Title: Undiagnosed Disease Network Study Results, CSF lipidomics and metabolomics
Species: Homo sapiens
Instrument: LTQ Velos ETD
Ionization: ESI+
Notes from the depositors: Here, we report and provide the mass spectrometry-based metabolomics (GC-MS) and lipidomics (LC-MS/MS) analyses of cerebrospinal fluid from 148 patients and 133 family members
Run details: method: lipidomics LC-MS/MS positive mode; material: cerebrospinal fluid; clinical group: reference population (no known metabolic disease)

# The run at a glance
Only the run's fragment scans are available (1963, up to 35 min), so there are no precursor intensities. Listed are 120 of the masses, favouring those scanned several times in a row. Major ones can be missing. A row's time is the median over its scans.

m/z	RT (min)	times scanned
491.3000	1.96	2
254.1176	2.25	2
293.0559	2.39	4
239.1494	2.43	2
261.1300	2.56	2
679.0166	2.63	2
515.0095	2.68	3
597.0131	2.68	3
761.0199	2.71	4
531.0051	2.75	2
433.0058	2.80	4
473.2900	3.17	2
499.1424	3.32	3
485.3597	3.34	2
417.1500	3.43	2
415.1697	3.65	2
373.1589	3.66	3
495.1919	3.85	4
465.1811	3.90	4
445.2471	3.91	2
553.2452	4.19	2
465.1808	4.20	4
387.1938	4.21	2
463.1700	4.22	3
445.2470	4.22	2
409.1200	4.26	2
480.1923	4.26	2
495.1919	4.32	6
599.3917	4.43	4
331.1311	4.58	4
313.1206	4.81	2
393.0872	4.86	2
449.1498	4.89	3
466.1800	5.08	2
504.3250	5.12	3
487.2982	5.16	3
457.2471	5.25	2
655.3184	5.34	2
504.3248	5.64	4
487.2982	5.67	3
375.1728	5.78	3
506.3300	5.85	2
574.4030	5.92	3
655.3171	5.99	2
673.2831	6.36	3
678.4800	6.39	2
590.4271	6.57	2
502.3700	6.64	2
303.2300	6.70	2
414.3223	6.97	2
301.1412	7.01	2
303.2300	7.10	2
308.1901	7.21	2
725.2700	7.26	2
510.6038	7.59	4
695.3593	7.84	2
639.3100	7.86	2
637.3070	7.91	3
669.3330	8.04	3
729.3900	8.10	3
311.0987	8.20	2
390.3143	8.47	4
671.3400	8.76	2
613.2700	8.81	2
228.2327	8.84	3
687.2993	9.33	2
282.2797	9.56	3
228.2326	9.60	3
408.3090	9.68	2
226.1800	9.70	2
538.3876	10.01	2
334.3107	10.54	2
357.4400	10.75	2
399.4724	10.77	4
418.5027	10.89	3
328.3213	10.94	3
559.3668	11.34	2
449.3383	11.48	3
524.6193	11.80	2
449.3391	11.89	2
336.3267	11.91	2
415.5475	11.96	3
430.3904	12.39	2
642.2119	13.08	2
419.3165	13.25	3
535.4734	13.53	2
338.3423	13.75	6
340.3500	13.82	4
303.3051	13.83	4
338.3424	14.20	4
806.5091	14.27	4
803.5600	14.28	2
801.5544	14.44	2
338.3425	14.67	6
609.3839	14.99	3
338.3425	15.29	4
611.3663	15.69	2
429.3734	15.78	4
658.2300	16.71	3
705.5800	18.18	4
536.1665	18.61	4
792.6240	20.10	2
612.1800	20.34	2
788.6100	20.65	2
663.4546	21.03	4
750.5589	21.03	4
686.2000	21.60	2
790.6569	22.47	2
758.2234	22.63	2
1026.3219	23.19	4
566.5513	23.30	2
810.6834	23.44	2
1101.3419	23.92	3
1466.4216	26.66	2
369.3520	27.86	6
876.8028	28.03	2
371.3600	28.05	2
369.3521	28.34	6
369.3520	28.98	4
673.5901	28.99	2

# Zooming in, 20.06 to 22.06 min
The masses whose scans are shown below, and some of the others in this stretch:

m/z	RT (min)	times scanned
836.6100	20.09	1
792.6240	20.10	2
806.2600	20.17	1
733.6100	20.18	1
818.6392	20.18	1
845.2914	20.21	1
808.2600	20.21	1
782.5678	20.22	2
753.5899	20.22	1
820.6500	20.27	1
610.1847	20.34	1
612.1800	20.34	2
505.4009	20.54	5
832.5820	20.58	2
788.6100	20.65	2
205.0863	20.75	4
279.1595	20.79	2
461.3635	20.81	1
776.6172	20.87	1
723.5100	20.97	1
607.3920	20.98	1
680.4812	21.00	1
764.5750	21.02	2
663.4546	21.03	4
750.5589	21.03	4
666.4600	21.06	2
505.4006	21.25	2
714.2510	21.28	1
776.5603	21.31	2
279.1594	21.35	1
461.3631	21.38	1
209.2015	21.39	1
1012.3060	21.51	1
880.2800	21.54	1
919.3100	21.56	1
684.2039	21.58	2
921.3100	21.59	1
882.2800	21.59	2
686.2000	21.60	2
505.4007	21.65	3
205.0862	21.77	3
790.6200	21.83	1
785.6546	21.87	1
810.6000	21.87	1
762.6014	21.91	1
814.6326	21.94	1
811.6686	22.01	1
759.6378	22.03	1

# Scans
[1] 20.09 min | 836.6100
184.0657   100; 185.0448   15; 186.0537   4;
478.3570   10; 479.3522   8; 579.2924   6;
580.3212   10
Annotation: Ion formula probably C44H86NO13+. This scan alone may not settle the call.

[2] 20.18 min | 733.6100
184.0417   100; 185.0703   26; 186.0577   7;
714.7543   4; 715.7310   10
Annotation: Ion formula probably C42H86O7P+. This scan alone may not settle the call. Some main peaks are unassigned, so the spectrum may be mixed.

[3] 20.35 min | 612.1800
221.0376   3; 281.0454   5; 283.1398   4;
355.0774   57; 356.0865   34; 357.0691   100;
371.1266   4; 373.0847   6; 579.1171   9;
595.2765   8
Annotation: Formula: undetermined. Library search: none.

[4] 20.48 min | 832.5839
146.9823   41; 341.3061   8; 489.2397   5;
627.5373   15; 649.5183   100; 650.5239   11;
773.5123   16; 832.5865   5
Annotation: Tentatively the lipid PC 38:4 (C46H84NO8P, [M+Na]+).
Fragment ions: 146.9823: C2H5NaO4P+ | 341.3061: C21H41O3+ | 489.2397: C25H39NaO6P+ | 627.5373: C41H71O4+ | 773.5123: C43H75NaO8P+ (loss of C3H9N) | 832.5865: C46H84NNaO8P+ (precursor)

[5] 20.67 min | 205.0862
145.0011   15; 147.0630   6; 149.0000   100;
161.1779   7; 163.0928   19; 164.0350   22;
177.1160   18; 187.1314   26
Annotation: Ion formula probably C12H13O3+. This scan alone may not settle the call. Some main peaks are unassigned, so the spectrum may be mixed.

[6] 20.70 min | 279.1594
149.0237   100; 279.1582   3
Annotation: Ion C16H23O4+, likely [M+H]+ of C16H22O4; structure open. Class: Benzene and substituted derivatives.
Fragment ions: 149.0237: C8H5O3+ | 279.1582: C16H23O4+ (precursor)

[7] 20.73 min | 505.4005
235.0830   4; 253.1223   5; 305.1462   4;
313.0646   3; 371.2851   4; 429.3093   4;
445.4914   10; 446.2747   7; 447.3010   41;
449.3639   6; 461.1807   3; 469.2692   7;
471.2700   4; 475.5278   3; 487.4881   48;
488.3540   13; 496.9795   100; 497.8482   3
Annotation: Ion formula probably C30H53N2O4+. This scan alone may not settle the call. Some main peaks are unassigned, so the spectrum may be mixed.

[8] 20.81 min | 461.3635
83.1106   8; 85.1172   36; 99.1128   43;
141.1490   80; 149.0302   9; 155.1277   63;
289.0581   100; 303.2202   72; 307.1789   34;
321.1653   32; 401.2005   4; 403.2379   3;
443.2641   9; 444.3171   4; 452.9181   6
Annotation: The ion is C29H49O4+. This scan alone may not settle the call. Some main peaks are unassigned, so the spectrum may be mixed.

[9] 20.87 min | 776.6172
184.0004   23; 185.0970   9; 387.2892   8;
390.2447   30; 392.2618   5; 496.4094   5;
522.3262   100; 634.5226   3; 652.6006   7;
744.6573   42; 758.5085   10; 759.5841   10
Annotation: Ion formula probably C43H87NO8P+. This scan alone may not settle the call. Some main peaks are unassigned, so the spectrum may be mixed.

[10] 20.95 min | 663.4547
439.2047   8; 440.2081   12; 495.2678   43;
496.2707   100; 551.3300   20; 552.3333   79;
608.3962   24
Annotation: Tentatively Tris(2,4-di-tert-butylphenyl)phosphate, CC(C)(C)c1ccc(OP(=O)(Oc2ccc(C(C)(C)C)cc2C(C)(C)C)Oc2ccc(C(C)(C)C)cc2C(C)(C)C)c(C(C)(C)C)c1 (C42H63O4P, [M+H]+).

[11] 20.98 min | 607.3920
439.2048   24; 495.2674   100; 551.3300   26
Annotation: Ion C38H56O4P+, likely [M+H]+ of C38H55O4P; structure open. Class: Organic phosphoric acids and derivatives.
Fragment ions: 439.2048: C26H32O4P+ | 495.2674: C30H40O4P+ | 551.3300: C34H48O4P+ (loss of C4H8)
Possible structures for C38H55O4P [M+H]+ (probability): CC(C)(C)c1ccc(OP(=O)(Oc2ccc(C(C)(C)C)cc2C(C)(C)C)Oc2ccc(C(C)(C)C)cc2C(C)(C)C)cc1 (in silico) (16%) | (2-tert-butylphenyl) bis(2,4-ditert-butylphenyl) phosphate, CC(C)(C)c1ccc(OP(=O)(Oc2ccccc2C(C)(C)C)Oc2ccc(C(C)(C)C)cc2C(C)(C)C)c(C(C)(C)C)c1 (4%) | none of these (80%)

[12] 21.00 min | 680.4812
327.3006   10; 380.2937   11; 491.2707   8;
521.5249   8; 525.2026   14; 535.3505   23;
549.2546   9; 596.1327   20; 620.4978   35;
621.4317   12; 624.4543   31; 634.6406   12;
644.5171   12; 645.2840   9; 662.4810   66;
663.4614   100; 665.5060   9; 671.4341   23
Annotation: Elutes with scan 10, and the two masses fit one molecule, C42H63O4P, as [M+H]+ there and [M+NH4]+ here. That would make the ion C42H67NO4P+.

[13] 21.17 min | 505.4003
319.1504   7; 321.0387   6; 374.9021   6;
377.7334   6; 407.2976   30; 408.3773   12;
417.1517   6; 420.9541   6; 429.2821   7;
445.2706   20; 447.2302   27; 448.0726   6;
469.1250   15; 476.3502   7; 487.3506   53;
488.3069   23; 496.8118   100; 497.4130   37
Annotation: Ion formula probably C30H53N2O4+. This scan alone may not settle the call. Some main peaks are unassigned, so the spectrum may be mixed.

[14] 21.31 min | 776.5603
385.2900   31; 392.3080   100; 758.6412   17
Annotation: Ion formula probably C45H79NO7P+. Class: Glycerophospholipids. This scan alone may not settle the call.
Fragment ions: 385.2900: C29H37+

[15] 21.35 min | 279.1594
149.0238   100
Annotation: Ion C16H23O4+, likely [M+H]+ of C16H22O4; structure open. Class: Benzene and substituted derivatives.
Fragment ions: 149.0238: C8H5O3+
Possible structures for C16H22O4 [M+H]+ (probability): Dibutyl phthalate, CCCCOC(=O)c1ccccc1C(=O)OCCCC (34%) | Diisobutyl phthalate, CC(C)COC(=O)c1ccccc1C(=O)OCC(C)C (6%) | Octyl hydrogen phthalate, CCCCCCCCOC(=O)c1ccccc1C(=O)O (5%) | none of these (55%)

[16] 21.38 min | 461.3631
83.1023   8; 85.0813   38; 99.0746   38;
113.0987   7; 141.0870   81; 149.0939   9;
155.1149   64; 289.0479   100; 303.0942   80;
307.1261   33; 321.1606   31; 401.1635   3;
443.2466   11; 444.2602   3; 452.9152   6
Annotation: The ion is C29H49O4+. This scan alone may not settle the call. Some main peaks are unassigned, so the spectrum may be mixed.

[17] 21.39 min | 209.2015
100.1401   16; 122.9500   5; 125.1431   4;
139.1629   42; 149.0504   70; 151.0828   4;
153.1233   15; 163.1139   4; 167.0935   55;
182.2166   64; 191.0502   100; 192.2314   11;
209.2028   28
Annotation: The ion is C13H25N2+. This scan alone may not settle the call. Some main peaks are unassigned, so the spectrum may be mixed.

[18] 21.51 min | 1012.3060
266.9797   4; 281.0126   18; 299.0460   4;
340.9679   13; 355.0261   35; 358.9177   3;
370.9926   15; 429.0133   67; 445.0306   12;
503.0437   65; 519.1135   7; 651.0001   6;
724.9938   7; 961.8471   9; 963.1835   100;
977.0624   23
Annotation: Likely siloxane background ion. This scan alone may not settle the call.

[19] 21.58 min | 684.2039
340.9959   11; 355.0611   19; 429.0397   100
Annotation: Likely siloxane background ion. This scan alone may not settle the call.

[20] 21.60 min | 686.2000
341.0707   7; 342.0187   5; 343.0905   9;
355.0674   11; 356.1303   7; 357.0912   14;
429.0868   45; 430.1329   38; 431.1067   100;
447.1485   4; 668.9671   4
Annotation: Likely siloxane background ion. This scan alone may not settle the call.

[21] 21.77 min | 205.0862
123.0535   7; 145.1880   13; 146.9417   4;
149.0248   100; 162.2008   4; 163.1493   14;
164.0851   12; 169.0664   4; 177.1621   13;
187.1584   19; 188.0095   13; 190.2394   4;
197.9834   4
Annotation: Ion formula probably C12H13O3+. This scan alone may not settle the call.

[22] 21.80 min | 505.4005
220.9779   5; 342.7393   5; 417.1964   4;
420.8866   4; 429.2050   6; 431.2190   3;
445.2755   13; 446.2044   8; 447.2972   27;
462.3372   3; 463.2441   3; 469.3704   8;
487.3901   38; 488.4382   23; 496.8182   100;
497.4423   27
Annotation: Ion formula probably C30H53N2O4+. This scan alone may not settle the call. Some main peaks are unassigned, so the spectrum may be mixed.

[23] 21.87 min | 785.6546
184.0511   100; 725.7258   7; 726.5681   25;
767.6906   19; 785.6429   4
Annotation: The ion is C45H90N2O6P+. This scan alone may not settle the call.

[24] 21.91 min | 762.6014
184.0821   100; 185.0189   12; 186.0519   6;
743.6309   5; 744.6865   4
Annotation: Ion formula probably C42H85NO8P+. This scan alone may not settle the call.

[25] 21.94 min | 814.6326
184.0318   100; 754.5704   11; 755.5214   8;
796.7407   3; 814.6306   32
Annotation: Ion C46H89NO8P+, likely [M+H]+ of C46H88NO8P; structure open. This scan alone may not settle the call.

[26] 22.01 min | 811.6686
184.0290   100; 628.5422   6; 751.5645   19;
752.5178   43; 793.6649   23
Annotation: Tentatively the lipid SM 42:3;O2 (C47H91N2O6P, [M+H]+). This scan alone may not settle the call.
Fragment ions: 184.0290: C8H9O3P+• | 628.5422: C37H75NO4P+

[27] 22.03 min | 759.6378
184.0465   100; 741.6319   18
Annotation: Ion formula probably C43H88N2O6P+. This scan alone may not settle the call.

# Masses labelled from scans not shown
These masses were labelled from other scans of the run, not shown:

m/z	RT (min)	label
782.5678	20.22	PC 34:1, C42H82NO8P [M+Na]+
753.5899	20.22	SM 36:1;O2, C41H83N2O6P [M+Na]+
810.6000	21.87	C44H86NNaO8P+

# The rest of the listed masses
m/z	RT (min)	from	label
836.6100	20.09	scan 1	tentatively C44H86NO13+
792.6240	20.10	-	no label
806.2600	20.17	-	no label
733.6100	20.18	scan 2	tentatively C42H86O7P+ (the spectrum may be mixed)
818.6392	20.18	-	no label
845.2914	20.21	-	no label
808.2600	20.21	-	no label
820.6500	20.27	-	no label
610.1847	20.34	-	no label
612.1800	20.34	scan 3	no label
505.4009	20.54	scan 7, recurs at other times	tentatively C30H53N2O4+ (the spectrum may be mixed) (perhaps background, or a peak's tail)
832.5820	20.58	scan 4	tentatively PC 38:4, C46H84NO8P [M+Na]+
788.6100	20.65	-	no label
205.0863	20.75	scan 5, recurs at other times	tentatively C12H13O3+ (the spectrum may be mixed) (perhaps background, or a peak's tail)
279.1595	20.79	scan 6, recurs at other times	probably C16H22O4 [M+H]+ (perhaps background, or a peak's tail)
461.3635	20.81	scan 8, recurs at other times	probably C29H49O4+ (the spectrum may be mixed) (perhaps background, or a peak's tail)
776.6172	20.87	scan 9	tentatively C43H87NO8P+ (the spectrum may be mixed)
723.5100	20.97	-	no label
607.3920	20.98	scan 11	probably C38H55O4P [M+H]+
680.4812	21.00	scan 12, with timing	probably [M+NH4]+ of the molecule that gives 663.4546 (tentatively Tris(2,4-di-tert-butylphenyl)phosphate), usually a lab contaminant
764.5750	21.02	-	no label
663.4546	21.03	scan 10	tentatively Tris(2,4-di-tert-butylphenyl)phosphate, C42H63O4P [M+H]+, usually a lab contaminant
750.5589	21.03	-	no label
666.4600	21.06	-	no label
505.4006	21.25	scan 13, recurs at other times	tentatively C30H53N2O4+ (the spectrum may be mixed) (perhaps background, or a peak's tail)
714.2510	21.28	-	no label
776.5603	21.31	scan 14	tentatively C45H79NO7P+
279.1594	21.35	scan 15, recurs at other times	probably C16H22O4 [M+H]+ (perhaps background, or a peak's tail)
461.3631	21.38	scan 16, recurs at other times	probably C29H49O4+ (the spectrum may be mixed) (perhaps background, or a peak's tail)
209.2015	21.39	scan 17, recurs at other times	probably C13H25N2+ (the spectrum may be mixed) (perhaps background, or a peak's tail)
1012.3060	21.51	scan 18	probably a siloxane background ion
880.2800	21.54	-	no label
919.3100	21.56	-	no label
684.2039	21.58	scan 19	probably a siloxane background ion
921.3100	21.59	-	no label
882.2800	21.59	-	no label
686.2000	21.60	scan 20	probably a siloxane background ion
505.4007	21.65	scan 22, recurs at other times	tentatively C30H53N2O4+ (the spectrum may be mixed) (perhaps background, or a peak's tail)
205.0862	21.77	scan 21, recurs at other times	tentatively C12H13O3+ (perhaps background, or a peak's tail)
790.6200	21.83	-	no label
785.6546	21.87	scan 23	probably C45H90N2O6P+
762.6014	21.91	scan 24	tentatively C42H85NO8P+
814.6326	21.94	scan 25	probably C46H88NO8P [M+H]+
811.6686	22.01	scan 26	tentatively SM 42:3;O2, C47H91N2O6P [M+H]+
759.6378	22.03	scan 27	tentatively C43H88N2O6P+

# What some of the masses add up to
- At 21.03 min, 2 masses probably come from one molecule, tentatively Tris(2,4-di-tert-butylphenyl)phosphate (C42H63O4P), usually a lab contaminant: 663.4546 [M+H]+ and 680.4812 [M+NH4]+.